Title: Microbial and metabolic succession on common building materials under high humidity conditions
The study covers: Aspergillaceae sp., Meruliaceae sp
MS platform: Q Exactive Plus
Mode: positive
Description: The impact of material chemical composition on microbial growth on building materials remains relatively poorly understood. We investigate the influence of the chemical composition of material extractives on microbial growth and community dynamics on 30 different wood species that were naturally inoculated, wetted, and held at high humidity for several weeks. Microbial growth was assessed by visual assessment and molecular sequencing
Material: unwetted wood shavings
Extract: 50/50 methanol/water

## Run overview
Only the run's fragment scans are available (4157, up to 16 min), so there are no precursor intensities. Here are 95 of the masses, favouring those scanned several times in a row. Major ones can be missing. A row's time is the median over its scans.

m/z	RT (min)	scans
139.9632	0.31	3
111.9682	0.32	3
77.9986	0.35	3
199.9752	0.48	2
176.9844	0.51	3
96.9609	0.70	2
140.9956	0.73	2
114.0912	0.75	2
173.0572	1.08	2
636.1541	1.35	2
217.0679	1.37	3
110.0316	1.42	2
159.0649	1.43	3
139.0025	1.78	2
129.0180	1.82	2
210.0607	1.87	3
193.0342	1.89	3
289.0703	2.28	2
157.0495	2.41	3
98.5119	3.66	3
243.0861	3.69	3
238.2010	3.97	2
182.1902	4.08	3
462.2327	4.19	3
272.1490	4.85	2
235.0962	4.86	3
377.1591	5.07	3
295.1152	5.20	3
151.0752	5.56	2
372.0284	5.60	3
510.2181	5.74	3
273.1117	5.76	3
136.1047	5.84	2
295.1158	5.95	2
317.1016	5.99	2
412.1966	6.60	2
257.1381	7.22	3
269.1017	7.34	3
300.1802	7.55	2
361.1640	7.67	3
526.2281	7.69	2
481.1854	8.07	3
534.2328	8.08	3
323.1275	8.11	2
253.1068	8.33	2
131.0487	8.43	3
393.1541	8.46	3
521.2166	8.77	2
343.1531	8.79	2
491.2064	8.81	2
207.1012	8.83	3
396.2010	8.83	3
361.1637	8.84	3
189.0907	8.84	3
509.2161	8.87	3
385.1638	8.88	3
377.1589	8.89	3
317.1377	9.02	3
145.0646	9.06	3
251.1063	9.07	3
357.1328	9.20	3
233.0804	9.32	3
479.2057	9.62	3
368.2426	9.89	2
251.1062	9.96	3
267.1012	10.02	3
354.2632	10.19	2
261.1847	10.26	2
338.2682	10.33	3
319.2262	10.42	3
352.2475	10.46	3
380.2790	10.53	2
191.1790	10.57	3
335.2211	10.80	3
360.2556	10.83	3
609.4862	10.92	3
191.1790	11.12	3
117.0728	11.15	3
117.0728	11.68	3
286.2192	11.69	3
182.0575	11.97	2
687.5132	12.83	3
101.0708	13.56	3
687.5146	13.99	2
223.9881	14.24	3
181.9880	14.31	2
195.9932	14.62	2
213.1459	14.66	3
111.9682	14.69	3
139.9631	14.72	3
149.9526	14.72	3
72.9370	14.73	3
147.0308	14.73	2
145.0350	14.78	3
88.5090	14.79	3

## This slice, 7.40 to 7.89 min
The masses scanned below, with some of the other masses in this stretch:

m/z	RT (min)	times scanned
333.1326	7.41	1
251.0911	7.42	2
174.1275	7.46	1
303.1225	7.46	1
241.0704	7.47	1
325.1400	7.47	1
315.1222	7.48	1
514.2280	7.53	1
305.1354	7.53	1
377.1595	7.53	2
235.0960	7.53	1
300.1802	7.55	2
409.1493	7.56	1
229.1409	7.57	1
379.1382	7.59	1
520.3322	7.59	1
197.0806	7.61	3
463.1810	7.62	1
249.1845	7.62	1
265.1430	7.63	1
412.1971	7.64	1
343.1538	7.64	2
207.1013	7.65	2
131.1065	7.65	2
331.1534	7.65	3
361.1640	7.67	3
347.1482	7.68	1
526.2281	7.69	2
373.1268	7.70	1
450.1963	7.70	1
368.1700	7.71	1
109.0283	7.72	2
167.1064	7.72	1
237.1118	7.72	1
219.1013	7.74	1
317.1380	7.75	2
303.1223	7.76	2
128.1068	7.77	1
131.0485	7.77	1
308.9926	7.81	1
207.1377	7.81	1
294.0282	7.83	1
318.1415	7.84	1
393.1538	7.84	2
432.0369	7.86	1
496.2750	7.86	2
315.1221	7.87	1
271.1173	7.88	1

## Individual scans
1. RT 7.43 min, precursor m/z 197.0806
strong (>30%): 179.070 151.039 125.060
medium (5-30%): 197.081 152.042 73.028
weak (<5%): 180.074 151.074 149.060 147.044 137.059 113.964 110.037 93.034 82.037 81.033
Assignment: The ion is C10H13O4+. Likely class: Organooxygen compounds.
Fragment ions:
m/z 197.081 C10H13O4+ precursor
m/z 179.070 C10H11O3+ loss of H2O
m/z 151.074 C9H11O2+ loss of CH2O2
m/z 151.039 C8H7O3+ loss of C2H6O
m/z 125.060 C7H9O2+ loss of C3H4O2
m/z 73.028 C3H5O2+

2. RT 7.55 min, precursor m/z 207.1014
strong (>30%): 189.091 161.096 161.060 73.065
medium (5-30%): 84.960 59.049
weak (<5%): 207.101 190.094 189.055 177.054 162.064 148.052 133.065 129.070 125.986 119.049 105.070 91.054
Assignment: The ion is C12H15O3+. Likely class: Benzofurans.
Fragment ions:
m/z 207.101 C12H15O3+ precursor
m/z 189.091 C12H13O2+ loss of H2O
m/z 161.096 C11H13O+ loss of CH2O2
m/z 161.060 C10H9O2+ loss of C2H6O
m/z 73.065 C4H9O+
m/z 59.049 C3H7O+

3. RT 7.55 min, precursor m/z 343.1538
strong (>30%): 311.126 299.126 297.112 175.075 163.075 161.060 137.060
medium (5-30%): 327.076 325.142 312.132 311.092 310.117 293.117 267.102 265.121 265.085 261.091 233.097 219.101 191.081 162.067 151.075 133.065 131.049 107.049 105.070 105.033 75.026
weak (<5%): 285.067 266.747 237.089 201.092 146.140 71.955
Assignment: The ion is C20H23O5+.
Fragment ions:
m/z 325.142 C20H21O4+ loss of H2O
m/z 311.126 C19H19O4+ loss of CH4O
m/z 299.126 C18H19O4+ loss of C2H4O
m/z 297.112 C18H17O4+ loss of C2H6O
m/z 293.117 C19H17O3+
m/z 267.102 C17H15O3+ loss of C3H8O2
m/z 265.085 C17H13O3+
m/z 261.091 C18H13O2+
m/z 233.097 C17H13O+
m/z 219.101 C13H15O3+
m/z 175.075 C11H11O2+
m/z 163.075 C10H11O2+
m/z 162.067 C10H10O2+•
m/z 161.060 C10H9O2+
m/z 151.075 C9H11O2+
m/z 137.060 C8H9O2+
m/z 133.065 C9H9O+
m/z 131.049 C9H7O+
m/z 107.049 C7H7O+
m/z 105.070 C8H9+
m/z 105.033 C7H5O+

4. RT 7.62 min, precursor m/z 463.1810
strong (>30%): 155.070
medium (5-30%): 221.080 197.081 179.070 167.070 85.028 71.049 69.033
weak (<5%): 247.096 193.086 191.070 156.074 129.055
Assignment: The ion is C20H31O12+. Likely class: Organooxygen compounds.
Fragment ions:
m/z 247.096 C14H15O4+
m/z 221.080 C12H13O4+
m/z 197.081 C10H13O4+
m/z 179.070 C10H11O3+
m/z 167.070 C9H11O3+
m/z 155.070 C8H11O3+
m/z 129.055 C6H9O3+
m/z 85.028 C4H5O2+
m/z 71.049 C4H7O+
m/z 69.033 C4H5O+

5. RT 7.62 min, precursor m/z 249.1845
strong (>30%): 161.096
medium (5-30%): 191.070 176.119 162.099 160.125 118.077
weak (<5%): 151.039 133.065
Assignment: The ion is C16H25O2+. Possibly formed in the source.
Fragment ions:
m/z 161.096 C11H13O+ loss of C5H12O
m/z 118.077 C9H10+•

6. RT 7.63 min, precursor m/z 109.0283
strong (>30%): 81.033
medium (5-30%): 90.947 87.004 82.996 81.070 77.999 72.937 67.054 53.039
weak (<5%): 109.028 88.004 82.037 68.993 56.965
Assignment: The ion is C6H5O2+.
Fragment ions:
m/z 109.028 C6H5O2+ precursor
m/z 81.033 C5H5O+ loss of CO
m/z 53.039 C4H5+ loss of C2O2
Chance of each structure:
1,4-benzoquinone, O=C1C=CC(=O)C=C1 as [M+H]+ (23%)
1,2-Benzoquinone, O=C1C=CC=CC1=O as [M+H]+ (18%)
5-Hydroxymethyl-2-furancarboxaldehyde, O=Cc1ccc(CO)o1 as [M+H-H2O]+ (10%)
Pyrogallol, Oc1cccc(O)c1O as [M+H-H2O]+ (5%)
Hydroxyquinol, Oc1ccc(O)c(O)c1 as [M+H-H2O]+ (3%)
other (41%)

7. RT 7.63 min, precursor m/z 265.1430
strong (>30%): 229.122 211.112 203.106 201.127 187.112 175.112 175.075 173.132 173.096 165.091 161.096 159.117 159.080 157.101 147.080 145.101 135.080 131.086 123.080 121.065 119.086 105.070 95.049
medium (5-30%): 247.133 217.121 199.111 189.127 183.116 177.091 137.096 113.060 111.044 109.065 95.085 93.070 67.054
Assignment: The ion is C15H21O4+.
Fragment ions:
m/z 247.133 C15H19O3+ loss of H2O
m/z 229.122 C15H17O2+ loss of 2 H2O
m/z 217.121 C14H17O2+ loss of CH4O2
m/z 211.112 C15H15O+ loss of 3 H2O
m/z 203.106 C13H15O2+ loss of C2H6O2
m/z 201.127 C14H17O+ loss of CH2O2 + H2O
m/z 199.111 C14H15O+
m/z 189.127 C13H17O+ loss of C2H4O3
m/z 187.112 C13H15O+ loss of C2H6O3
m/z 183.116 C14H15+
m/z 177.091 C11H13O2+ loss of C4H8O2
m/z 175.112 C12H15O+ loss of C3H6O3
m/z 175.075 C11H11O2+ loss of C4H10O2
m/z 173.132 C13H17+ loss of C2H4O4
m/z 173.096 C12H13O+ loss of C3H8O3
m/z 165.091 C10H13O2+
m/z 161.096 C11H13O+
m/z 159.117 C12H15+
m/z 159.080 C11H11O+
m/z 157.101 C12H13+
m/z 147.080 C10H11O+
m/z 145.101 C11H13+
m/z 137.096 C9H13O+
m/z 135.080 C9H11O+
m/z 131.086 C10H11+
m/z 123.080 C8H11O+
m/z 121.065 C8H9O+
m/z 119.086 C9H11+
m/z 113.060 C6H9O2+
m/z 111.044 C6H7O2+
m/z 109.065 C7H9O+
m/z 105.070 C8H9+
m/z 95.085 C7H11+
m/z 95.049 C6H7O+
m/z 93.070 C7H9+
m/z 67.054 C5H7+

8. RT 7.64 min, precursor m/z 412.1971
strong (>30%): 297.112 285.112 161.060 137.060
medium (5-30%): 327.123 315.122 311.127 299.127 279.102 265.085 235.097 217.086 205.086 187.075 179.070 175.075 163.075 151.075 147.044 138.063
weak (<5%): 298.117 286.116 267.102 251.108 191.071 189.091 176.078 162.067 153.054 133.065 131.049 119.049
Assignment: Tentative composition C20H30NO8+. This scan alone may not settle the call.
Fragment ions:
m/z 327.123 C19H19O5+
m/z 315.122 C18H19O5+
m/z 311.127 C19H19O4+
m/z 299.127 C18H19O4+
m/z 297.112 C18H17O4+
m/z 285.112 C17H17O4+
m/z 279.102 C18H15O3+
m/z 265.085 C17H13O3+
m/z 235.097 C13H15O4+
m/z 217.086 C13H13O3+
m/z 205.086 C12H13O3+
m/z 187.075 C12H11O2+
m/z 179.070 C10H11O3+
m/z 175.075 C11H11O2+
m/z 163.075 C10H11O2+
m/z 161.060 C10H9O2+
m/z 151.075 C9H11O2+
m/z 147.044 C9H7O2+
m/z 137.060 C8H9O2+
m/z 133.065 C9H9O+

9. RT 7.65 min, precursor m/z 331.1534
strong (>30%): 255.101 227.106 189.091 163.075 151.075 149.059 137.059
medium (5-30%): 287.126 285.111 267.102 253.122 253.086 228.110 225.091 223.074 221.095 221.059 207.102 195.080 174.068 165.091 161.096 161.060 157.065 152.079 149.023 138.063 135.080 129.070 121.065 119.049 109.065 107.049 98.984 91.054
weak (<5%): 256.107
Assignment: Ion C19H23O5+, likely [M+H]+ of C19H22O5; structure open.
Fragment ions:
m/z 285.111 C17H17O4+ loss of C2H6O
m/z 267.102 C17H15O3+
m/z 255.101 C16H15O3+ loss of C3H8O2
m/z 253.122 C17H17O2+ loss of C2H6O3
m/z 253.086 C16H13O3+
m/z 227.106 C15H15O2+
m/z 225.091 C15H13O2+
m/z 207.102 C12H15O3+
m/z 195.080 C14H11O+
m/z 189.091 C12H13O2+
m/z 165.091 C10H13O2+
m/z 163.075 C10H11O2+
m/z 161.096 C11H13O+
m/z 161.060 C10H9O2+
m/z 157.065 C11H9O+
m/z 151.075 C9H11O2+
m/z 149.059 C9H9O2+
m/z 149.023 C8H5O3+
m/z 137.059 C8H9O2+
m/z 135.080 C9H11O+
m/z 129.070 C10H9+
m/z 121.065 C8H9O+
m/z 119.049 C8H7O+
m/z 109.065 C7H9O+
m/z 107.049 C7H7O+
m/z 91.054 C7H7+

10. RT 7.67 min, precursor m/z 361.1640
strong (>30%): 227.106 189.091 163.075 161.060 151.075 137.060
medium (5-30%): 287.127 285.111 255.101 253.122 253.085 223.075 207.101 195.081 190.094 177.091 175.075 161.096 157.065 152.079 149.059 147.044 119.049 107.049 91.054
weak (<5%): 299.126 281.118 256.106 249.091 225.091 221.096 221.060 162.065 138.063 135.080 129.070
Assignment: The ion is C20H25O6+.
Fragment ions:
m/z 287.127 C17H19O4+ loss of C3H6O2
m/z 281.118 C18H17O3+
m/z 255.101 C16H15O3+
m/z 253.122 C17H17O2+
m/z 227.106 C15H15O2+
m/z 207.101 C12H15O3+
m/z 195.081 C14H11O+
m/z 189.091 C12H13O2+
m/z 177.091 C11H13O2+
m/z 175.075 C11H11O2+
m/z 163.075 C10H11O2+
m/z 161.096 C11H13O+
m/z 161.060 C10H9O2+
m/z 157.065 C11H9O+
m/z 151.075 C9H11O2+
m/z 149.059 C9H9O2+
m/z 147.044 C9H7O2+
m/z 137.060 C8H9O2+
m/z 135.080 C9H11O+
m/z 129.070 C10H9+
m/z 119.049 C8H7O+
m/z 107.049 C7H7O+
m/z 91.054 C7H7+

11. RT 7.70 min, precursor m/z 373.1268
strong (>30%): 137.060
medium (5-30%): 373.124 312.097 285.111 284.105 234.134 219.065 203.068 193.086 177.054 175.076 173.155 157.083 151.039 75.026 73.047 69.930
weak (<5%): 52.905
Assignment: Ion C18H22NaO7+, likely [M+Na]+ of C18H22O7; structure open. Another ion of the same compound would help confirm this.
Fragment ions:
m/z 373.124 C18H22NaO7+ precursor
m/z 285.111 C17H17O4+
m/z 219.065 C12H11O4+
m/z 203.068 C10H12NaO3+
m/z 193.086 C11H13O3+
m/z 177.054 C10H9O3+
m/z 175.076 C11H11O2+
m/z 157.083 C6H14NaO3+
m/z 151.039 C8H7O3+
m/z 137.060 C8H9O2+

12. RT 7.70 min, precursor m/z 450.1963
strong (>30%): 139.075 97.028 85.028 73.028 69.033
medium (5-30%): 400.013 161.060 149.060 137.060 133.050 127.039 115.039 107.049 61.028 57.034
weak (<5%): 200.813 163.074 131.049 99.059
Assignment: Ion C19H32NO11+, likely [M+NH4]+ of C19H28O11; structure open. Likely class: Organooxygen compounds.
Fragment ions:
m/z 163.074 C10H11O2+
m/z 161.060 C10H9O2+
m/z 149.060 C9H9O2+
m/z 139.075 C8H11O2+
m/z 137.060 C8H9O2+
m/z 133.050 C5H9O4+
m/z 131.049 C9H7O+
m/z 127.039 C6H7O3+
m/z 115.039 C5H7O3+
m/z 107.049 C7H7O+
m/z 97.028 C5H5O2+
m/z 85.028 C4H5O2+
m/z 73.028 C3H5O2+
m/z 69.033 C4H5O+
m/z 61.028 C2H5O2+
m/z 57.034 C3H5O+
Chance of each structure for C19H28O11 [M+NH4]+:
COc1cc(C)ccc1OC1OC(COC2OCC(O)C(O)C2O)C(O)C(O)C1O (in silico) (15%)
other (85%)

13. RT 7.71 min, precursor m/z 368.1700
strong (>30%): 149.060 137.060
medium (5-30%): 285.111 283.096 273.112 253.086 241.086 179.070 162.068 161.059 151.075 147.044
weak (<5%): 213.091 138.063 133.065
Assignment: Comes out with scan 11, and the two masses fit one molecule, C18H22O7, as [M+Na]+ there and [M+NH4]+ here. The ion is then C18H26NO7+.
Fragment ions:
m/z 285.111 C17H17O4+
m/z 283.096 C17H15O4+
m/z 273.112 C16H17O4+
m/z 253.086 C16H13O3+
m/z 241.086 C15H13O3+
m/z 179.070 C10H11O3+
m/z 161.059 C10H9O2+
m/z 151.075 C9H11O2+
m/z 149.060 C9H9O2+
m/z 147.044 C9H7O2+
m/z 137.060 C8H9O2+
m/z 133.065 C9H9O+

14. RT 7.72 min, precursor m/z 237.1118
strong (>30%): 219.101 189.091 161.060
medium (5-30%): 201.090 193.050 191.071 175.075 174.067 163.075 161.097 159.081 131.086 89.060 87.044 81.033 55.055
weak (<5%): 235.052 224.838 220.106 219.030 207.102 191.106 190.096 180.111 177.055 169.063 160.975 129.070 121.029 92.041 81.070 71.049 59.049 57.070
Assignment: Ion C13H17O4+, likely [M+H]+ of C13H16O4; structure open.
Fragment ions:
m/z 219.101 C13H15O3+ loss of H2O
m/z 201.090 C13H13O2+ loss of 2 H2O
m/z 193.050 C10H9O4+ loss of C3H8
m/z 191.071 C11H11O3+ loss of C2H6O
m/z 189.091 C12H13O2+ loss of CH4O2
m/z 175.075 C11H11O2+ loss of C2H6O2
m/z 174.067 C11H10O2+•
m/z 163.075 C10H11O2+ loss of C3H6O2
m/z 161.097 C11H13O+ loss of C2H4O3
m/z 161.060 C10H9O2+ loss of C3H8O2
m/z 159.081 C11H11O+ loss of C2H6O3
m/z 131.086 C10H11+
m/z 89.060 C4H9O2+
m/z 87.044 C4H7O2+
m/z 81.033 C5H5O+
m/z 57.070 C4H9+
m/z 55.055 C4H7+
Chance of each structure for C13H16O4 [M+H]+:
COc1cc(C2OCC3COCC32)ccc1O (17%)
COc1cc(C23COCC2COC3)ccc1O (14%)
other (69%)

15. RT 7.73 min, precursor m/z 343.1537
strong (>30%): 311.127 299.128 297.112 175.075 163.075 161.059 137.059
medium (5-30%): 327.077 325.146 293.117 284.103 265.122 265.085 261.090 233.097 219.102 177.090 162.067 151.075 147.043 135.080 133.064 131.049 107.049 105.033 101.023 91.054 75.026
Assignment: The ion is C20H23O5+.
Fragment ions:
m/z 311.127 C19H19O4+ loss of CH4O
m/z 299.128 C18H19O4+ loss of C2H4O
m/z 297.112 C18H17O4+ loss of C2H6O
m/z 293.117 C19H17O3+
m/z 265.122 C18H17O2+ loss of C2H6O3
m/z 265.085 C17H13O3+
m/z 261.090 C18H13O2+
m/z 233.097 C17H13O+
m/z 219.102 C13H15O3+
m/z 177.090 C11H13O2+
m/z 175.075 C11H11O2+
m/z 163.075 C10H11O2+
m/z 162.067 C10H10O2+•
m/z 161.059 C10H9O2+
m/z 151.075 C9H11O2+
m/z 147.043 C9H7O2+
m/z 137.059 C8H9O2+
m/z 135.080 C9H11O+
m/z 133.064 C9H9O+
m/z 131.049 C9H7O+
m/z 107.049 C7H7O+
m/z 105.033 C7H5O+
m/z 101.023 C4H5O3+
m/z 91.054 C7H7+

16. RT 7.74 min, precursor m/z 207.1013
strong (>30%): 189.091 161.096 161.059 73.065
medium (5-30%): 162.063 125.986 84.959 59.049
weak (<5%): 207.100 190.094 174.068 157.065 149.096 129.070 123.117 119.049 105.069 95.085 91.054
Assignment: The ion is C12H15O3+. Likely class: Benzofurans.
Fragment ions:
m/z 207.100 C12H15O3+ precursor
m/z 189.091 C12H13O2+ loss of H2O
m/z 161.096 C11H13O+ loss of CH2O2
m/z 161.059 C10H9O2+ loss of C2H6O
m/z 95.085 C7H11+
m/z 73.065 C4H9O+
m/z 59.049 C3H7O+

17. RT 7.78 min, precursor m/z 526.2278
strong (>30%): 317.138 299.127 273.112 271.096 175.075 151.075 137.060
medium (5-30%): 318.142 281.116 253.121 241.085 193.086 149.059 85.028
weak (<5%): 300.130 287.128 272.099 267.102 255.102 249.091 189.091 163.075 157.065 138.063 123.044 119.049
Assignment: [M+NH4]+ of C25H32O11; a weak lead is 4,7'-Epoxy-3'-methoxy-4',5,9,9'-lignanetetrol 9'-glucoside, COc1cc(C2Oc3c(O)cc(CCCO)cc3C2COC2OC(CO)C(O)C(O)C2O)ccc1O or something close to it. Likely class: 2-arylbenzofuran flavonoids.
Fragment ions:
m/z 317.138 C18H21O5+
m/z 299.127 C18H19O4+
m/z 287.128 C17H19O4+
m/z 281.116 C18H17O3+
m/z 273.112 C16H17O4+
m/z 271.096 C16H15O4+
m/z 253.121 C17H17O2+
m/z 241.085 C15H13O3+
m/z 193.086 C11H13O3+
m/z 175.075 C11H11O2+
m/z 163.075 C10H11O2+
m/z 151.075 C9H11O2+
m/z 149.059 C9H9O2+
m/z 137.060 C8H9O2+
m/z 85.028 C4H5O2+
Chance of each structure for C25H32O11 [M+NH4]+:
4,7'-Epoxy-3'-methoxy-4',5,9,9'-lignanetetrol 9'-glucoside, COc1cc(C2Oc3c(O)cc(CCCO)cc3C2COC2OC(CO)C(O)C(O)C2O)ccc1O (28%)
Massonianoside D, COc1cc(C2Oc3c(O)cc(CCCO)cc3C2CO)ccc1OC1OC(CO)C(O)C(O)C1O (4%)
other (68%)

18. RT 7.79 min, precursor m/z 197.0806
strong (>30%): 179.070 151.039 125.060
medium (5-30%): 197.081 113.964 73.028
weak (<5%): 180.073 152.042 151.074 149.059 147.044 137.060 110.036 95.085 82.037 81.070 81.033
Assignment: The ion is C10H13O4+.
Fragment ions:
m/z 197.081 C10H13O4+ precursor
m/z 179.070 C10H11O3+ loss of H2O
m/z 151.039 C8H7O3+ loss of C2H6O
m/z 125.060 C7H9O2+ loss of C3H4O2
m/z 73.028 C3H5O2+

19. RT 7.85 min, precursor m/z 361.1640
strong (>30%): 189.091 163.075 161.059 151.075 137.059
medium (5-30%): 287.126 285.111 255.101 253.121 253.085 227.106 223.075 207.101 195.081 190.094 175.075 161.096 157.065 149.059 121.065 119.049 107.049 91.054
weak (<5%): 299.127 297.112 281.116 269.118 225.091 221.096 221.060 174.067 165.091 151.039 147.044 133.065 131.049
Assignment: The ion is C20H25O6+.
Fragment ions:
m/z 287.126 C17H19O4+ loss of C3H6O2
m/z 285.111 C17H17O4+ loss of C3H8O2
m/z 255.101 C16H15O3+
m/z 227.106 C15H15O2+
m/z 207.101 C12H15O3+
m/z 195.081 C14H11O+
m/z 189.091 C12H13O2+
m/z 175.075 C11H11O2+
m/z 165.091 C10H13O2+
m/z 163.075 C10H11O2+
m/z 161.096 C11H13O+
m/z 161.059 C10H9O2+
m/z 157.065 C11H9O+
m/z 151.075 C9H11O2+
m/z 151.039 C8H7O3+
m/z 149.059 C9H9O2+
m/z 137.059 C8H9O2+
m/z 133.065 C9H9O+
m/z 121.065 C8H9O+
m/z 119.049 C8H7O+
m/z 107.049 C7H7O+
m/z 91.054 C7H7+

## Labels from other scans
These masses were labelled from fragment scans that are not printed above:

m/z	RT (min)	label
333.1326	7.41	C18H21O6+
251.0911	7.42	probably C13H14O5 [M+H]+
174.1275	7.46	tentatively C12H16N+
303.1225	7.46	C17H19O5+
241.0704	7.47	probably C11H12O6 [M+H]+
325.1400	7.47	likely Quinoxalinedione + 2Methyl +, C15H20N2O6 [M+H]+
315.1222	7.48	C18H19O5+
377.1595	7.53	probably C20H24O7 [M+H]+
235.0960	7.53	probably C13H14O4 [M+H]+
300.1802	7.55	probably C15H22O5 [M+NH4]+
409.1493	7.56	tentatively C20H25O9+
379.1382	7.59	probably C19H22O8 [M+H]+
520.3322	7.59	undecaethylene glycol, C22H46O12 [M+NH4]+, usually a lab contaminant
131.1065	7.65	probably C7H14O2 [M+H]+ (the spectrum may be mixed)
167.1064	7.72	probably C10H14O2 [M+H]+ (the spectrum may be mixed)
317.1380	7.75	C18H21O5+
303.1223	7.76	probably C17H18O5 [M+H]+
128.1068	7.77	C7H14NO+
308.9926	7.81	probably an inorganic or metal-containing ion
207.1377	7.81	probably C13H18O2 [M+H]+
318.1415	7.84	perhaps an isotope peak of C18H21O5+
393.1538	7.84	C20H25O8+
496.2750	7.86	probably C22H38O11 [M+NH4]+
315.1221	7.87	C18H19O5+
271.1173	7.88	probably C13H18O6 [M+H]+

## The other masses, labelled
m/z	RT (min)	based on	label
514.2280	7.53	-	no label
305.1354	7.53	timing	probably [M+Na]+ of the molecule that gives 300.1802 (C15H22O5)
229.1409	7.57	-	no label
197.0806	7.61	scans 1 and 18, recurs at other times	C10H13O4+ (perhaps background, or a peak's tail)
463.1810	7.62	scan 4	C20H31O12+
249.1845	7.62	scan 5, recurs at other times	C16H25O2+ (perhaps background, or a peak's tail)
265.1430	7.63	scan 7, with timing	probably [M+H-H2O]+ of the molecule that gives 300.1802 (C15H22O5)
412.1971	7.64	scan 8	tentatively C20H30NO8+
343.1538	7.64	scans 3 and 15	C20H23O5+
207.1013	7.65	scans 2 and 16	C12H15O3+
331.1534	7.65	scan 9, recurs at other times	probably C19H22O5 [M+H]+ (perhaps background, or a peak's tail)
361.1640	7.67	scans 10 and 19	C20H25O6+
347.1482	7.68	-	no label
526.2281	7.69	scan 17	tentatively 4,7'-Epoxy-3'-methoxy-4',5,9,9'-lignanetetrol 9'-glucoside or an isomer, C25H32O11 [M+NH4]+
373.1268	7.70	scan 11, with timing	probably [M+Na]+ of the molecule that gives 368.1700 (C18H22O7)
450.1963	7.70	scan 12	probably C19H28O11 [M+NH4]+
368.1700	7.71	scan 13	probably C18H22O7 [M+NH4]+
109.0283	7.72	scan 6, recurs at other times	C6H5O2+ (perhaps background, or a peak's tail)
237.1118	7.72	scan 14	probably C13H16O4 [M+H]+
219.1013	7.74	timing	probably [M+H-H2O]+ of the molecule that gives 237.1118 (C13H16O4)
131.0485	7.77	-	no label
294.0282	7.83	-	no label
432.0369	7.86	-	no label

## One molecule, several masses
- At 7.55 min, 3 masses probably come from one molecule, C15H22O5: 300.1802 [M+NH4]+, 305.1354 [M+Na]+ and 265.1430 [M+H-H2O]+.
- At 7.71 min, 2 masses probably come from one molecule, C18H22O7: 368.1700 [M+NH4]+ and 373.1268 [M+Na]+.
- At 7.72 min, 2 masses probably come from one molecule, C13H16O4: 237.1118 [M+H]+ and 219.1013 [M+H-H2O]+.